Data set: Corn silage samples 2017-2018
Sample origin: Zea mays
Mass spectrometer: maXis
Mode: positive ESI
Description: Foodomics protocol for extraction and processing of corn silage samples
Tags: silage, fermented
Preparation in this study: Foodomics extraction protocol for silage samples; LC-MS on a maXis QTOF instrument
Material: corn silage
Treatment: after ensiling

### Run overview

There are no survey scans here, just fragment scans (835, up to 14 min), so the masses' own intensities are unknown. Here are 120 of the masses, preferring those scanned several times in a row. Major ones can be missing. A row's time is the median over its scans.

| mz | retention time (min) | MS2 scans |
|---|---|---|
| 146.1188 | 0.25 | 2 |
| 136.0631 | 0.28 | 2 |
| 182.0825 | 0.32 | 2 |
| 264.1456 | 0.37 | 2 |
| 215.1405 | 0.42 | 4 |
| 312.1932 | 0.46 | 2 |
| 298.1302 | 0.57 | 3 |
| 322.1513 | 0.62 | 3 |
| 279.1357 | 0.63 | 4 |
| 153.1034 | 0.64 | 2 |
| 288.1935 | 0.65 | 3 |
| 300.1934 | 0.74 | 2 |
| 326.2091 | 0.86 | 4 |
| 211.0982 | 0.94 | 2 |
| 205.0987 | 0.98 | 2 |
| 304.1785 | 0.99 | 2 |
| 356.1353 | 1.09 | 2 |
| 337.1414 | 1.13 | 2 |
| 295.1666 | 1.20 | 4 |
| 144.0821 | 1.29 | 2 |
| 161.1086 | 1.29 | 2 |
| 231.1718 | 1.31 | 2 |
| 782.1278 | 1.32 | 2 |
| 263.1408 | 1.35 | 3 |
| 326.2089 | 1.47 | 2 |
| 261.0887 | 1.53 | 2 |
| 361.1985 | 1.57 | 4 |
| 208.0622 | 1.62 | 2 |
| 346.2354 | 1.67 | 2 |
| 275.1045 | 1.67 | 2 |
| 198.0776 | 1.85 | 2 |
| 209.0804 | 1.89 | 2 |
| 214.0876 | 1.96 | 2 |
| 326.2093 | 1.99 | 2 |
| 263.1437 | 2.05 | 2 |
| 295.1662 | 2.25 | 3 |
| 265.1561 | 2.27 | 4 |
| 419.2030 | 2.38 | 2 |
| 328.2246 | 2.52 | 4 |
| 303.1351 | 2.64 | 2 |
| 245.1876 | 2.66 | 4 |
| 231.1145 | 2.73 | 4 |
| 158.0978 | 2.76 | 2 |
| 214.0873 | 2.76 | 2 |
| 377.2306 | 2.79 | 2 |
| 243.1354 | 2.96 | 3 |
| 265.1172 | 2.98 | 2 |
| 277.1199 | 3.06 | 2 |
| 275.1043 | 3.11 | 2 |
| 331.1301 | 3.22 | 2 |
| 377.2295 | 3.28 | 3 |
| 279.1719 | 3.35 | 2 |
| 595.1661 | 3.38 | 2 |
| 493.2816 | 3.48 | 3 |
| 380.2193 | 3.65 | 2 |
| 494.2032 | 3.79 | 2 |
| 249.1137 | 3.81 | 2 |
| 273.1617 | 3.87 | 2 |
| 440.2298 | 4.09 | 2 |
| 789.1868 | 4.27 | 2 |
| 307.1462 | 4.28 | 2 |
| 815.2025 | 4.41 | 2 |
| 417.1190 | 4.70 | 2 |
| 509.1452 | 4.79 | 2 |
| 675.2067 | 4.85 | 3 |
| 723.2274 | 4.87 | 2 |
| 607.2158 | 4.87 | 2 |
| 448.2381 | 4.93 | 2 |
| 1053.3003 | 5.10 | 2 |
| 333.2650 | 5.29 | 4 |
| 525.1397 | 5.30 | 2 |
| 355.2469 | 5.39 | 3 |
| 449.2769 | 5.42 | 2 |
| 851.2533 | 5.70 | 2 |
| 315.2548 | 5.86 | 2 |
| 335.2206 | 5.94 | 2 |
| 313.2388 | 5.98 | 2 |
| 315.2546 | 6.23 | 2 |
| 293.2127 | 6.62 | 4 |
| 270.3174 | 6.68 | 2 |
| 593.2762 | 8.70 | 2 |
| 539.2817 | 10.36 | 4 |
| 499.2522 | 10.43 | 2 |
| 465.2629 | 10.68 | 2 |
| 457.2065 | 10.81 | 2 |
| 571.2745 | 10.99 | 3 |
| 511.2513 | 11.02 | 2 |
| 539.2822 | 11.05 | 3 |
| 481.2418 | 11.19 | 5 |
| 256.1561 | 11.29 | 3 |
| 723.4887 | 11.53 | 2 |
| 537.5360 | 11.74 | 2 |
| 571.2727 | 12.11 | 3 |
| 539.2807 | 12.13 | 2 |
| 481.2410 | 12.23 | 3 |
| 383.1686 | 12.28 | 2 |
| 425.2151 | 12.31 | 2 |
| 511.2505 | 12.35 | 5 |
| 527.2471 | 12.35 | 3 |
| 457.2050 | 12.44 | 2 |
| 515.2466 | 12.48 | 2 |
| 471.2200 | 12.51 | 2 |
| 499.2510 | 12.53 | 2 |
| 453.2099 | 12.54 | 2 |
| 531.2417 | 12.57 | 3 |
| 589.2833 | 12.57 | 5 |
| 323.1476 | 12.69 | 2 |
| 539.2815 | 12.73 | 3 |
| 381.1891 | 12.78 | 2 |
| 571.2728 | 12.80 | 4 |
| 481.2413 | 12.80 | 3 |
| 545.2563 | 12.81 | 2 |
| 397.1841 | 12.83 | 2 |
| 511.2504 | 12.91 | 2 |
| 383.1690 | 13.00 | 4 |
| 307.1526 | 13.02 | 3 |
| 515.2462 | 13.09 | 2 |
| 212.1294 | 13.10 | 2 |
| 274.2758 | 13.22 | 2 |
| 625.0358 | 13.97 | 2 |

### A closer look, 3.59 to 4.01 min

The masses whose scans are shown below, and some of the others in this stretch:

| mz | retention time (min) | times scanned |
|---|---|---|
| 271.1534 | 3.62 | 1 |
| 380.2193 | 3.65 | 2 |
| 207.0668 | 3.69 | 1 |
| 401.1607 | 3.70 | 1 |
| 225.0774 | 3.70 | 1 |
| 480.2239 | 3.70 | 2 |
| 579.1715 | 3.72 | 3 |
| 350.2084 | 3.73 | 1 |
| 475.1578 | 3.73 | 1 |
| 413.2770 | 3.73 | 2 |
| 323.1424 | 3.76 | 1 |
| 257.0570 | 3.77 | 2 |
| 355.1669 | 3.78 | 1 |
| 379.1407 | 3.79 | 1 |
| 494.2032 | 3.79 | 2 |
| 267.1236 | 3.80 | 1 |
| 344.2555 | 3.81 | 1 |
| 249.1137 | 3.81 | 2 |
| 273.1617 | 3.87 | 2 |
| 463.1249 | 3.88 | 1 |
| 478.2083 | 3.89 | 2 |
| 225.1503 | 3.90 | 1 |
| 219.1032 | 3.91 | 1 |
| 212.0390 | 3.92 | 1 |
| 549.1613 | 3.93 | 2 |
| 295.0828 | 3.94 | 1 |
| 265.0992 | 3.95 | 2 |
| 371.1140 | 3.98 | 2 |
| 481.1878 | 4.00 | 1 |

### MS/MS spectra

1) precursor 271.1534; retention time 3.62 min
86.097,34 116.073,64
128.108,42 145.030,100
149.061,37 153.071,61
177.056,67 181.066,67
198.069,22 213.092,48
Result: By mass alone: 86.097 C5H12N+.

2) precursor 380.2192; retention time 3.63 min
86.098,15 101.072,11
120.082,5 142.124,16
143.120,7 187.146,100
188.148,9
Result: C19H30N3O5+; most likely C19H29N3O5 as [M+H]+. No structure assigned. Estimated probability 0.99. Class: Polypeptides.
Possible structures for C19H29N3O5 [M+H]+ (probability): Thr-Ile-Phe, CCC(C)C(NC(=O)C(N)C(C)O)C(=O)NC(Cc1ccccc1)C(=O)O, p=44%; Thr-Leu-Phe, CC(C)CC(NC(=O)C(N)C(C)O)C(=O)NC(Cc1ccccc1)C(=O)O, p=7%; other, p=49%
Peak assignments: m/z 86.098 C5H12N+; m/z 101.072 C4H9N2O+; m/z 120.082 C8H10N+; m/z 142.124 C8H16NO+; m/z 143.120 C7H15N2O+; m/z 187.146 C9H19N2O2+

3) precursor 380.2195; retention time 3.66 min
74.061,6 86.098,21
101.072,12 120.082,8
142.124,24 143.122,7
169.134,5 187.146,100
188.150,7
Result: C19H30N3O5+; most likely C19H29N3O5 as [M+H]+. No structure assigned. Estimated probability 0.98.
Possible structures for C19H29N3O5 [M+H]+ (probability): Thr-Ile-Phe, CCC(C)C(NC(=O)C(N)C(C)O)C(=O)NC(Cc1ccccc1)C(=O)O, p=44%; Thr-Leu-Phe, CC(C)CC(NC(=O)C(N)C(C)O)C(=O)NC(Cc1ccccc1)C(=O)O, p=7%; other, p=49%
Peak assignments: m/z 74.061 C3H8NO+; m/z 86.098 C5H12N+; m/z 101.072 C4H9N2O+; m/z 120.082 C8H10N+; m/z 142.124 C8H16NO+; m/z 169.134 C9H17N2O+; m/z 187.146 C9H19N2O2+

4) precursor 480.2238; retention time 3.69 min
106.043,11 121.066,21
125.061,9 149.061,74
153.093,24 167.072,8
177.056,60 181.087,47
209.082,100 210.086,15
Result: C24H34NO9+; most likely C24H30O9 as [M+NH4]+. No structure assigned. Estimated probability 0.96.
Peak assignments: m/z 106.043 C7H6O+•; m/z 121.066 C8H9O+; m/z 125.061 C7H9O2+; m/z 149.061 C9H9O2+; m/z 153.093 C9H13O2+; m/z 167.072 C9H11O3+; m/z 177.056 C10H9O3+; m/z 181.087 C10H13O3+; m/z 209.082 C11H13O4+

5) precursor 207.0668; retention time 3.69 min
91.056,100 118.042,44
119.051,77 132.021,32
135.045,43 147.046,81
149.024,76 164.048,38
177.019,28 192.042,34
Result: Ion formula C11H11O4+; adduct and structure open. Estimated probability 1.00.
Peak assignments: m/z 91.056 C7H7+; m/z 118.042 C8H6O+•; m/z 119.051 C8H7O+ (loss of C3H4O3); m/z 135.045 C8H7O2+ (loss of C3H4O2); m/z 147.046 C9H7O2+ (loss of C2H4O2); m/z 149.024 C8H5O3+ (loss of C3H6O); m/z 164.048 C9H8O3+•; m/z 177.019 C9H5O4+ (loss of C2H6)

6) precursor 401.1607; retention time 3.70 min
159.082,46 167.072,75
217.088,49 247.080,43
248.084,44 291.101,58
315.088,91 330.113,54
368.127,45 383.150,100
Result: Tentatively syringaresinol, COc1cc(C2OCC3C(c4cc(OC)c(O)c(OC)c4)OCC23)cc(OC)c1O (C22H26O8, [M+H-H2O]+). Estimated probability 0.53.
Possible structures for C22H26O8 [M+H-H2O]+ (probability): syringaresinol, COc1cc(C2OCC3C(c4cc(OC)c(O)c(OC)c4)OCC23)cc(OC)c1O, p=53%; other, p=47%
Peak assignments: m/z 159.082 C11H11O+; m/z 167.072 C9H11O3+; m/z 217.088 C13H13O3+; m/z 248.084 C17H12O2+•; m/z 315.088 C17H15O6+ (loss of C5H10O); m/z 330.113 C18H18O6+•; m/z 368.127 C21H20O6+•; m/z 383.150 C22H23O6+ (loss of H2O)

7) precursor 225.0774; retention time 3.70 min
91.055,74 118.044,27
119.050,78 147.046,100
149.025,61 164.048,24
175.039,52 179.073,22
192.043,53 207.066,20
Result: Tentative: Sinapic acid (C11H12O5, [M+H]+), COc1cc(C=CC(=O)O)cc(OC)c1O, or a close isomer.
Peak assignments: m/z 91.055 C7H7+; m/z 118.044 C8H6O+•; m/z 119.050 C8H7O+; m/z 147.046 C9H7O2+ (loss of C2H6O3); m/z 149.025 C8H5O3+ (loss of C3H8O2); m/z 164.048 C9H8O3+•; m/z 175.039 C10H7O3+; m/z 179.073 C10H11O3+ (loss of CH2O2); m/z 192.043 C10H8O4+•; m/z 207.066 C11H11O4+ (loss of H2O)

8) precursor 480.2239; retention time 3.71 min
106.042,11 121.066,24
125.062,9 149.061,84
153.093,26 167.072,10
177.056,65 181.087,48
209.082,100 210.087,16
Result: C24H34NO9+; most likely C24H30O9 as [M+NH4]+. No structure assigned. Estimated probability 0.95.
Peak assignments: m/z 106.042 C7H6O+•; m/z 121.066 C8H9O+; m/z 125.062 C7H9O2+; m/z 149.061 C9H9O2+; m/z 153.093 C9H13O2+; m/z 167.072 C9H11O3+; m/z 177.056 C10H9O3+; m/z 181.087 C10H13O3+; m/z 209.082 C11H13O4+

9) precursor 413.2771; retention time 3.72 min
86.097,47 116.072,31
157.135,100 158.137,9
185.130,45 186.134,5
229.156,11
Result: Tentatively CCC(C)C(N)C(=O)NC(CC(C)C)C(=O)NC(C)C(=O)N1CCCC1C(=O)O or a related isomer (C20H36N4O5, [M+H]+). Estimated probability 0.52. Class: Polypeptides.
Peak assignments: m/z 86.097 C5H12N+; m/z 116.072 C5H10NO2+; m/z 157.135 C8H17N2O+; m/z 185.130 C9H17N2O2+; m/z 229.156 C11H21N2O3+

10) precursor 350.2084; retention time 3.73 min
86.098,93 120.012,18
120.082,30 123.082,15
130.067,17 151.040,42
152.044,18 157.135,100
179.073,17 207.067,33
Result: By mass alone: 130.067 C9H8N+, 123.082 C8H11O+, 120.082 C8H10N+, 86.098 C5H12N+.

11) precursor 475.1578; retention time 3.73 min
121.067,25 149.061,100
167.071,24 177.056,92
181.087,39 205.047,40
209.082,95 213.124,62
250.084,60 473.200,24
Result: By mass alone: 121.067 C8H9O+.

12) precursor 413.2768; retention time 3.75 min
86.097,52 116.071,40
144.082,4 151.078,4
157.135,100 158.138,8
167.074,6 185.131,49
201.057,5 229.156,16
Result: Tentatively CCC(C)C(N)C(=O)NC(CC(C)C)C(=O)NC(C)C(=O)N1CCCC1C(=O)O or a related isomer (C20H36N4O5, [M+H]+). Estimated probability 0.51.
Peak assignments: m/z 86.097 C5H12N+; m/z 116.071 C5H10NO2+; m/z 144.082 C10H10N+; m/z 157.135 C8H17N2O+; m/z 185.131 C9H17N2O2+; m/z 201.057 C12H9O3+; m/z 229.156 C11H21N2O3+

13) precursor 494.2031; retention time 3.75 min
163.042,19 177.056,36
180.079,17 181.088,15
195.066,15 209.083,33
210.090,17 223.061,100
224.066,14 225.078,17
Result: C24H32NO10+; most likely C24H28O10 as [M+NH4]+. No structure assigned. This scan alone may not settle the call. Estimated probability 0.71.
Peak assignments: m/z 177.056 C10H9O3+; m/z 180.079 C10H12O3+•; m/z 181.088 C10H13O3+; m/z 195.066 C10H11O4+; m/z 209.083 C11H13O4+; m/z 223.061 C11H11O5+; m/z 225.078 C11H13O5+

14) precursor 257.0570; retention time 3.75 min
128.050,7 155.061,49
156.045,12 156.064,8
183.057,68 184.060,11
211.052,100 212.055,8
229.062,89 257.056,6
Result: C13H9N2O4+; most likely C13H8N2O4 as [M+H]+. No structure assigned. Estimated probability 0.98.
Possible structures for C13H8N2O4 [M+H]+ (probability): 9H-pyrido[3,4-b]indole-1,3-dicarboxylic acid, O=C(O)c1cc2c([nH]c3ccccc32)c(C(=O)O)n1 (in silico), p=12%; Phenacein, O=C(O)c1cc(=O)cc2[nH]c3c(O)cccc3nc1-2, p=10%; other, p=78%
Peak assignments: m/z 128.050 C9H6N+; m/z 155.061 C10H7N2+; m/z 156.045 C10H6NO+; m/z 183.057 C11H7N2O+ (loss of C2H2O3); m/z 211.052 C12H7N2O2+ (loss of CH2O2); m/z 229.062 C12H9N2O3+ (loss of CO); m/z 257.056 C13H9N2O4+ (precursor)

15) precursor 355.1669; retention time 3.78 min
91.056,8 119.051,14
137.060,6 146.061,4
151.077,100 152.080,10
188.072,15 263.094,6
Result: C20H23N2O4+; most likely C20H22N2O4 as [M+H]+. No structure assigned. Estimated probability 0.97.
Possible structures for C20H22N2O4 [M+H]+ (probability): COc1cc(C(C)NC(Cc2c[nH]c3ccccc23)C(=O)O)ccc1O (in silico), p=14%; other, p=86%
Peak assignments: m/z 91.056 C7H7+; m/z 119.051 C8H7O+; m/z 137.060 C8H9O2+; m/z 146.061 C9H8NO+; m/z 151.077 C9H11O2+; m/z 188.072 C11H10NO2+

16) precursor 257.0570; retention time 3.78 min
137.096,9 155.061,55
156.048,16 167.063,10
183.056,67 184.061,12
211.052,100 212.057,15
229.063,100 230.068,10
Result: C13H9N2O4+; most likely C13H8N2O4 as [M+H]+. No structure assigned. Estimated probability 0.97.
Possible structures for C13H8N2O4 [M+H]+ (probability): 9H-pyrido[3,4-b]indole-1,3-dicarboxylic acid, O=C(O)c1cc2c([nH]c3ccccc32)c(C(=O)O)n1 (in silico), p=12%; Phenacein, O=C(O)c1cc(=O)cc2[nH]c3c(O)cccc3nc1-2, p=10%; other, p=78%
Peak assignments: m/z 155.061 C10H7N2+; m/z 167.063 C11H7N2+ (loss of C2H2O4); m/z 183.056 C11H7N2O+ (loss of C2H2O3); m/z 211.052 C12H7N2O2+ (loss of CH2O2); m/z 229.063 C12H9N2O3+ (loss of CO)

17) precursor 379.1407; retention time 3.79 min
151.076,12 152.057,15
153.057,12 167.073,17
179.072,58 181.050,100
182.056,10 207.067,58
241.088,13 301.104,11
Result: C19H23O8+; most likely C19H22O8 as [M+H]+. No structure assigned. Estimated probability 0.90.
Possible structures for C19H22O8 [M+H]+ (probability): COc1cc(C(=O)C(CO)c2cc(OC)c(O)c(OC)c2)cc(OC)c1O, p=18%; COc1cc(C(=O)C(CO)Oc2c(OC)cccc2OC)cc(OC)c1O, p=7%; other, p=75%
Peak assignments: m/z 151.076 C9H11O2+; m/z 153.057 C8H9O3+; m/z 167.073 C9H11O3+; m/z 179.072 C10H11O3+; m/z 181.050 C9H9O4+; m/z 207.067 C11H11O4+; m/z 241.088 C15H13O3+

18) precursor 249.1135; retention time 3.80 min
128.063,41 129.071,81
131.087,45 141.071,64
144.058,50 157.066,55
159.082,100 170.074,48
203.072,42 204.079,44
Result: Ion formula C14H17O4+; adduct and structure open. Estimated probability 1.00.
Peak assignments: m/z 128.063 C10H8+•; m/z 129.071 C10H9+; m/z 131.087 C10H11+; m/z 141.071 C11H9+; m/z 144.058 C10H8O+•; m/z 157.066 C11H9O+ (loss of C3H8O3); m/z 159.082 C11H11O+ (loss of C3H6O3); m/z 170.074 C12H10O+•; m/z 203.072 C12H11O3+ (loss of C2H6O); m/z 204.079 C12H12O3+•

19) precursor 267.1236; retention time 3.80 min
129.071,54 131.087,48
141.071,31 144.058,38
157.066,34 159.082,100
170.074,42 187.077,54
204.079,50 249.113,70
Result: C14H19O5+; most likely C14H18O5 as [M+H]+. No structure assigned. Estimated probability 0.97.
Peak assignments: m/z 129.071 C10H9+; m/z 131.087 C10H11+; m/z 141.071 C11H9+; m/z 144.058 C10H8O+•; m/z 157.066 C11H9O+; m/z 159.082 C11H11O+; m/z 170.074 C12H10O+•; m/z 187.077 C12H11O2+; m/z 204.079 C12H12O3+•; m/z 249.113 C14H17O4+ (loss of H2O)

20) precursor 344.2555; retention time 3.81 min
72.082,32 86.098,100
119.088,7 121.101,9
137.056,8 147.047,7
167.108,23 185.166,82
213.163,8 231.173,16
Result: C17H34N3O4+; most likely C17H33N3O4 as [M+H]+. No structure assigned. Estimated probability 0.93.
Peak assignments: m/z 72.082 C4H10N+; m/z 86.098 C5H12N+; m/z 119.088 C9H11+; m/z 137.056 C3H9N2O4+; m/z 167.108 C10H15O2+; m/z 185.166 C10H21N2O+; m/z 213.163 C11H21N2O2+; m/z 231.173 C11H23N2O3+

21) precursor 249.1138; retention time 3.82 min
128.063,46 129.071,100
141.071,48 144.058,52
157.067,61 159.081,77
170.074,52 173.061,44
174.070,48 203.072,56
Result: Appears at about the same time as scan 19, and the two masses fit one molecule, C14H18O5, as [M+H]+ there and [M+H-H2O]+ here. That would make the ion C14H17O4+.
Peak assignments: m/z 128.063 C10H8+•; m/z 129.071 C10H9+; m/z 141.071 C11H9+; m/z 144.058 C10H8O+•; m/z 157.067 C11H9O+ (loss of C3H8O3); m/z 159.081 C11H11O+ (loss of C3H6O3); m/z 170.074 C12H10O+•; m/z 173.061 C11H9O2+ (loss of C3H8O2); m/z 174.070 C11H10O2+•; m/z 203.072 C12H11O3+ (loss of C2H6O)

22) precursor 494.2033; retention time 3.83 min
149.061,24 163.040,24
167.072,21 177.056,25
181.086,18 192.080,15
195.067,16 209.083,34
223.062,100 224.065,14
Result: C24H32NO10+; most likely C24H28O10 as [M+NH4]+. No structure assigned. Estimated probability 0.95.
Possible structures for C24H28O10 [M+NH4]+ (probability): COc1cc(C(=O)C(COC(C)=O)Oc2c(OC)cc(C)cc2OC)cc(OC)c1OC(C)=O, p=8%; COc1cc(C(OC(C)=O)C(C)Oc2c(OC)cc(C=CC(=O)O)cc2OC)cc(OC)c1O (in silico), p=4%; other, p=88%
Peak assignments: m/z 149.061 C9H9O2+; m/z 163.040 C9H7O3+; m/z 167.072 C9H11O3+; m/z 177.056 C10H9O3+; m/z 192.080 C11H12O3+•; m/z 195.067 C10H11O4+; m/z 209.083 C11H13O4+; m/z 223.062 C11H11O5+

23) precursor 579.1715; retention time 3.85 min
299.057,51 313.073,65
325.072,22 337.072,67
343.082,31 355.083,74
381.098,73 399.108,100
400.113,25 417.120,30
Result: C27H31O14+; most likely C27H30O14 as [M+H]+. No structure assigned. Estimated probability 1.00. Class: Flavonoids.
Peak assignments: m/z 299.057 C16H11O6+; m/z 313.073 C17H13O6+; m/z 325.072 C18H13O6+; m/z 337.072 C19H13O6+; m/z 343.082 C18H15O7+; m/z 355.083 C19H15O7+; m/z 381.098 C21H17O7+; m/z 399.108 C21H19O8+; m/z 417.120 C21H21O9+

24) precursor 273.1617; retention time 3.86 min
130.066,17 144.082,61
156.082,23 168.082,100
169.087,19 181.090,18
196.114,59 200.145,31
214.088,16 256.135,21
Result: C16H21N2O2+; most likely C16H20N2O2 as [M+H]+. No structure assigned. Estimated probability 0.99.
Possible structures for C16H20N2O2 [M+H]+ (probability): CC(C)CC1NC(C(=O)O)Cc2c1[nH]c1ccccc21, p=25%; CCCCC1NC(C(=O)O)Cc2c1[nH]c1ccccc21, p=6%; CC(C)=CCc1[nH]c2ccccc2c1CC(N)C(=O)O, p=4%; other, p=65%
Peak assignments: m/z 130.066 C9H8N+; m/z 144.082 C10H10N+; m/z 156.082 C11H10N+; m/z 168.082 C12H10N+; m/z 181.090 C13H11N+•; m/z 196.114 C14H14N+ (loss of C2H7NO2); m/z 200.145 C14H18N+ (loss of C2H3NO2); m/z 214.088 C13H12NO2+ (loss of C3H9N); m/z 256.135 C16H18NO2+ (loss of NH3)

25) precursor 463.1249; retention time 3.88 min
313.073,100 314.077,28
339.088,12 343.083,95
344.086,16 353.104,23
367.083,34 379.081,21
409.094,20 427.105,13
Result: Ion formula C22H23O11+; adduct and structure open. Estimated probability 1.00. Class: Flavonoids.
Peak assignments: m/z 313.073 C17H13O6+; m/z 339.088 C19H15O6+; m/z 343.083 C18H15O7+; m/z 353.104 C20H17O6+; m/z 367.083 C20H15O7+; m/z 409.094 C22H17O8+ (loss of 3 H2O); m/z 427.105 C22H19O9+ (loss of 2 H2O)

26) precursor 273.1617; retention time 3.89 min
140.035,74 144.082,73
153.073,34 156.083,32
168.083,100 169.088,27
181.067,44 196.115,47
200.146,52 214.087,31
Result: C16H21N2O2+; most likely C16H20N2O2 as [M+H]+. No structure assigned. Estimated probability 0.81.
Possible structures for C16H20N2O2 [M+H]+ (probability): CCCCC1NC(C(=O)O)Cc2c1[nH]c1ccccc21, p=5%; CC(C)CC1NC(C(=O)O)Cc2c1[nH]c1ccccc21, p=5%; other, p=90%
Peak assignments: m/z 144.082 C10H10N+; m/z 156.083 C11H10N+; m/z 168.083 C12H10N+; m/z 181.067 C13H9O+; m/z 196.115 C14H14N+ (loss of C2H7NO2); m/z 200.146 C14H18N+ (loss of C2H3NO2); m/z 214.087 C13H12NO2+ (loss of C3H9N)

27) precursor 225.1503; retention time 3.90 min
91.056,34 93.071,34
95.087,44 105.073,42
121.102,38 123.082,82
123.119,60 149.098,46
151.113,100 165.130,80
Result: Ion formula C13H21O3+; adduct and structure open. Estimated probability 1.00.
Peak assignments: m/z 91.056 C7H7+; m/z 93.071 C7H9+; m/z 95.087 C7H11+; m/z 121.102 C9H13+; m/z 123.082 C8H11O+; m/z 123.119 C9H15+; m/z 149.098 C10H13O+ (loss of C3H8O2); m/z 151.113 C10H15O+ (loss of C3H6O2); m/z 165.130 C11H17O+ (loss of C2H4O2)

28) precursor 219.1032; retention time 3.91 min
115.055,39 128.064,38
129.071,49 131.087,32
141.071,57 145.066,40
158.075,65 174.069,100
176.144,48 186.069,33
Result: Ion formula C13H15O3+; adduct and structure open. Estimated probability 1.00.
Peak assignments: m/z 115.055 C9H7+; m/z 128.064 C10H8+•; m/z 129.071 C10H9+ (loss of C3H6O3); m/z 131.087 C10H11+ (loss of C3H4O3); m/z 141.071 C11H9+ (loss of C2H6O3); m/z 145.066 C10H9O+ (loss of C3H6O2); m/z 158.075 C11H10O+•; m/z 174.069 C11H10O2+•; m/z 186.069 C12H10O2+•

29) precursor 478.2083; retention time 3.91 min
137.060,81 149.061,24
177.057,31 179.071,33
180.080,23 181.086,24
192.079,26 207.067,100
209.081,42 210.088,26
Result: Ion formula probably C24H32NO9+. Estimated probability 0.58.
Possible structures for C24H28O9 [M+NH4]+ (probability): COc1cc(C(=O)C(C)Oc2c(OC)cc(C=CCO)cc2OC)cc(OC)c1OC(C)=O (in silico), p=6%; COc1cc(C(OC(C)=O)C(C)Oc2c(OC)cc(C=CC=O)cc2OC)cc(OC)c1O (in silico), p=4%; other, p=90%
Peak assignments: m/z 137.060 C8H9O2+; m/z 149.061 C9H9O2+; m/z 177.057 C10H9O3+; m/z 179.071 C10H11O3+; m/z 180.080 C10H12O3+•; m/z 192.079 C11H12O3+•; m/z 207.067 C11H11O4+; m/z 209.081 C11H13O4+

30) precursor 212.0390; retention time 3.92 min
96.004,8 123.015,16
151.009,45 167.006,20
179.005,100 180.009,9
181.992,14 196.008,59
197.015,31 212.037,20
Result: C9H10NO3S+; most likely C9H9NO3S as [M+H]+. No structure assigned. Estimated probability 0.96. Class: Benzothiazoles.
Peak assignments: m/z 123.015 C6H5NS+•; m/z 151.009 C7H5NOS+•; m/z 167.006 C7H5NO2S+•; m/z 179.005 C8H5NO2S+•; m/z 181.992 C7H4NO3S+ (loss of C2H6); m/z 196.008 C8H6NO3S+ (loss of CH4); m/z 197.015 C8H7NO3S+•; m/z 212.037 C9H10NO3S+ (precursor)

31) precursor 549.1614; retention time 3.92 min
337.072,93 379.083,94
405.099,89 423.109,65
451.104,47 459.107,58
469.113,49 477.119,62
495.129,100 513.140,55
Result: Losses from the precursor: 2 H2O to 513.140, 3 H2O to 495.129.

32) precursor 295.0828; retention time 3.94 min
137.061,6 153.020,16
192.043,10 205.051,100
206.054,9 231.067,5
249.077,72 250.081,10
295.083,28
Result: C14H15O7+; most likely C14H14O7 as [M+H]+. No structure assigned. Estimated probability 0.97. Class: Benzopyrans.
Possible structures for C14H14O7 [M+H]+ (probability): O=C(O)C(O)CCCc1cc(=O)c2c(O)cc(O)cc2o1 (in silico), p=15%; other, p=85%
Peak assignments: m/z 137.061 C8H9O2+; m/z 153.020 C7H5O4+; m/z 192.043 C10H8O4+•; m/z 205.051 C11H9O4+ (loss of C3H6O3); m/z 231.067 C13H11O4+ (loss of CH2O2 + H2O); m/z 249.077 C13H13O5+ (loss of CH2O2); m/z 295.083 C14H15O7+ (precursor)

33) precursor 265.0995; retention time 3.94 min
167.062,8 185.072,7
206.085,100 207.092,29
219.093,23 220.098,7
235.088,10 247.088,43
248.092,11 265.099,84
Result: [M+H]+ of C16H12N2O2, probably Perlolyrine, OCc1ccc(-c2nccc3c2[nH]c2ccccc23)o1. Estimated probability 0.74.
Possible structures for C16H12N2O2 [M+H]+ (probability): Perlolyrine, OCc1ccc(-c2nccc3c2[nH]c2ccccc23)o1, p=74%; other, p=26%
Peak assignments: m/z 167.062 C11H7N2+ (loss of C5H6O2); m/z 185.072 C11H9N2O+ (loss of C5H4O); m/z 206.085 C14H10N2+•; m/z 219.093 C15H11N2+ (loss of CH2O2); m/z 235.088 C15H11N2O+ (loss of CH2O); m/z 247.088 C16H11N2O+ (loss of H2O); m/z 265.099 C16H13N2O2+ (precursor)

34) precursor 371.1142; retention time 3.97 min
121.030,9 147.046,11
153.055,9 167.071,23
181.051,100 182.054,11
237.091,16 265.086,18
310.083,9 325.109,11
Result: C20H19O7+; most likely C20H18O7 as [M+H]+. No structure assigned. Estimated probability 0.72.
Peak assignments: m/z 121.030 C7H5O2+; m/z 147.046 C9H7O2+; m/z 153.055 C8H9O3+; m/z 167.071 C9H11O3+; m/z 181.051 C9H9O4+; m/z 237.091 C16H13O2+; m/z 325.109 C19H17O5+ (loss of CH2O2)

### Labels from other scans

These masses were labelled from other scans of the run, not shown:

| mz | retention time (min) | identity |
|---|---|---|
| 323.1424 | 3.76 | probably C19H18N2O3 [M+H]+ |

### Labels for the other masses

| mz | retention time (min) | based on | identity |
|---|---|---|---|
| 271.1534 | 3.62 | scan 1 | unassigned |
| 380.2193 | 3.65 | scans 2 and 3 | probably C19H29N3O5 [M+H]+ |
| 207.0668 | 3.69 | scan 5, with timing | probably [M+H-H2O]+ of the molecule that gives 225.0774 (tentatively Sinapic acid or an isomer) |
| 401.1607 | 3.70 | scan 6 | tentatively syringaresinol, C22H26O8 [M+H-H2O]+ |
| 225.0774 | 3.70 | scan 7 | tentatively Sinapic acid or an isomer, C11H12O5 [M+H]+ |
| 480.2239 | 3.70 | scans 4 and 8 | probably C24H30O9 [M+NH4]+ |
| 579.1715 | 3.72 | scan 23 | probably C27H30O14 [M+H]+ |
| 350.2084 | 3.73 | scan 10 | unassigned |
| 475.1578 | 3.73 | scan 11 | unassigned |
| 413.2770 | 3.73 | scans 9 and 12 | tentatively CCC(C)C(N)C(=O)NC(CC(C)C)C(=O)NC(C)C(=O)N1CCCC1C(=O)O or an isomer, C20H36N4O5 [M+H]+ |
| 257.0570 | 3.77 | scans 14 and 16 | probably C13H8N2O4 [M+H]+ |
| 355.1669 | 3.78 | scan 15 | probably C20H22N2O4 [M+H]+ |
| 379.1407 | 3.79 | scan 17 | probably C19H22O8 [M+H]+ |
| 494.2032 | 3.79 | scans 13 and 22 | probably C24H28O10 [M+NH4]+ |
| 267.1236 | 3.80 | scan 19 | probably C14H18O5 [M+H]+ |
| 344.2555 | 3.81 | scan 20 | probably C17H33N3O4 [M+H]+ |
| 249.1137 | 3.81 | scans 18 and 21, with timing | probably [M+H-H2O]+ of the molecule that gives 267.1236 (C14H18O5) |
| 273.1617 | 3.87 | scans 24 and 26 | probably C16H20N2O2 [M+H]+ |
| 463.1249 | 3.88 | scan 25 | C22H23O11+ |
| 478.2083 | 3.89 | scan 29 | tentatively C24H32NO9+ |
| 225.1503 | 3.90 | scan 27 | C13H21O3+ |
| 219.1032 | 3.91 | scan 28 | C13H15O3+ |
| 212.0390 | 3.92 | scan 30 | probably C9H9NO3S [M+H]+ |
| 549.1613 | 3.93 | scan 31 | unassigned |
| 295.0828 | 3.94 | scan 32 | probably C14H14O7 [M+H]+ |
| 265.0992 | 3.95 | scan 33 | likely Perlolyrine, C16H12N2O2 [M+H]+ |
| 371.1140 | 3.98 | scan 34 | probably C20H18O7 [M+H]+ |
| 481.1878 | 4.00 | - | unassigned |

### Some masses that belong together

- At 3.70 min, 2 masses probably come from one molecule, tentatively Sinapic acid or an isomer (C11H12O5): 225.0774 [M+H]+ and 207.0668 [M+H-H2O]+.
- At 3.80 min, 2 masses probably come from one molecule, C14H18O5: 267.1236 [M+H]+ and 249.1137 [M+H-H2O]+.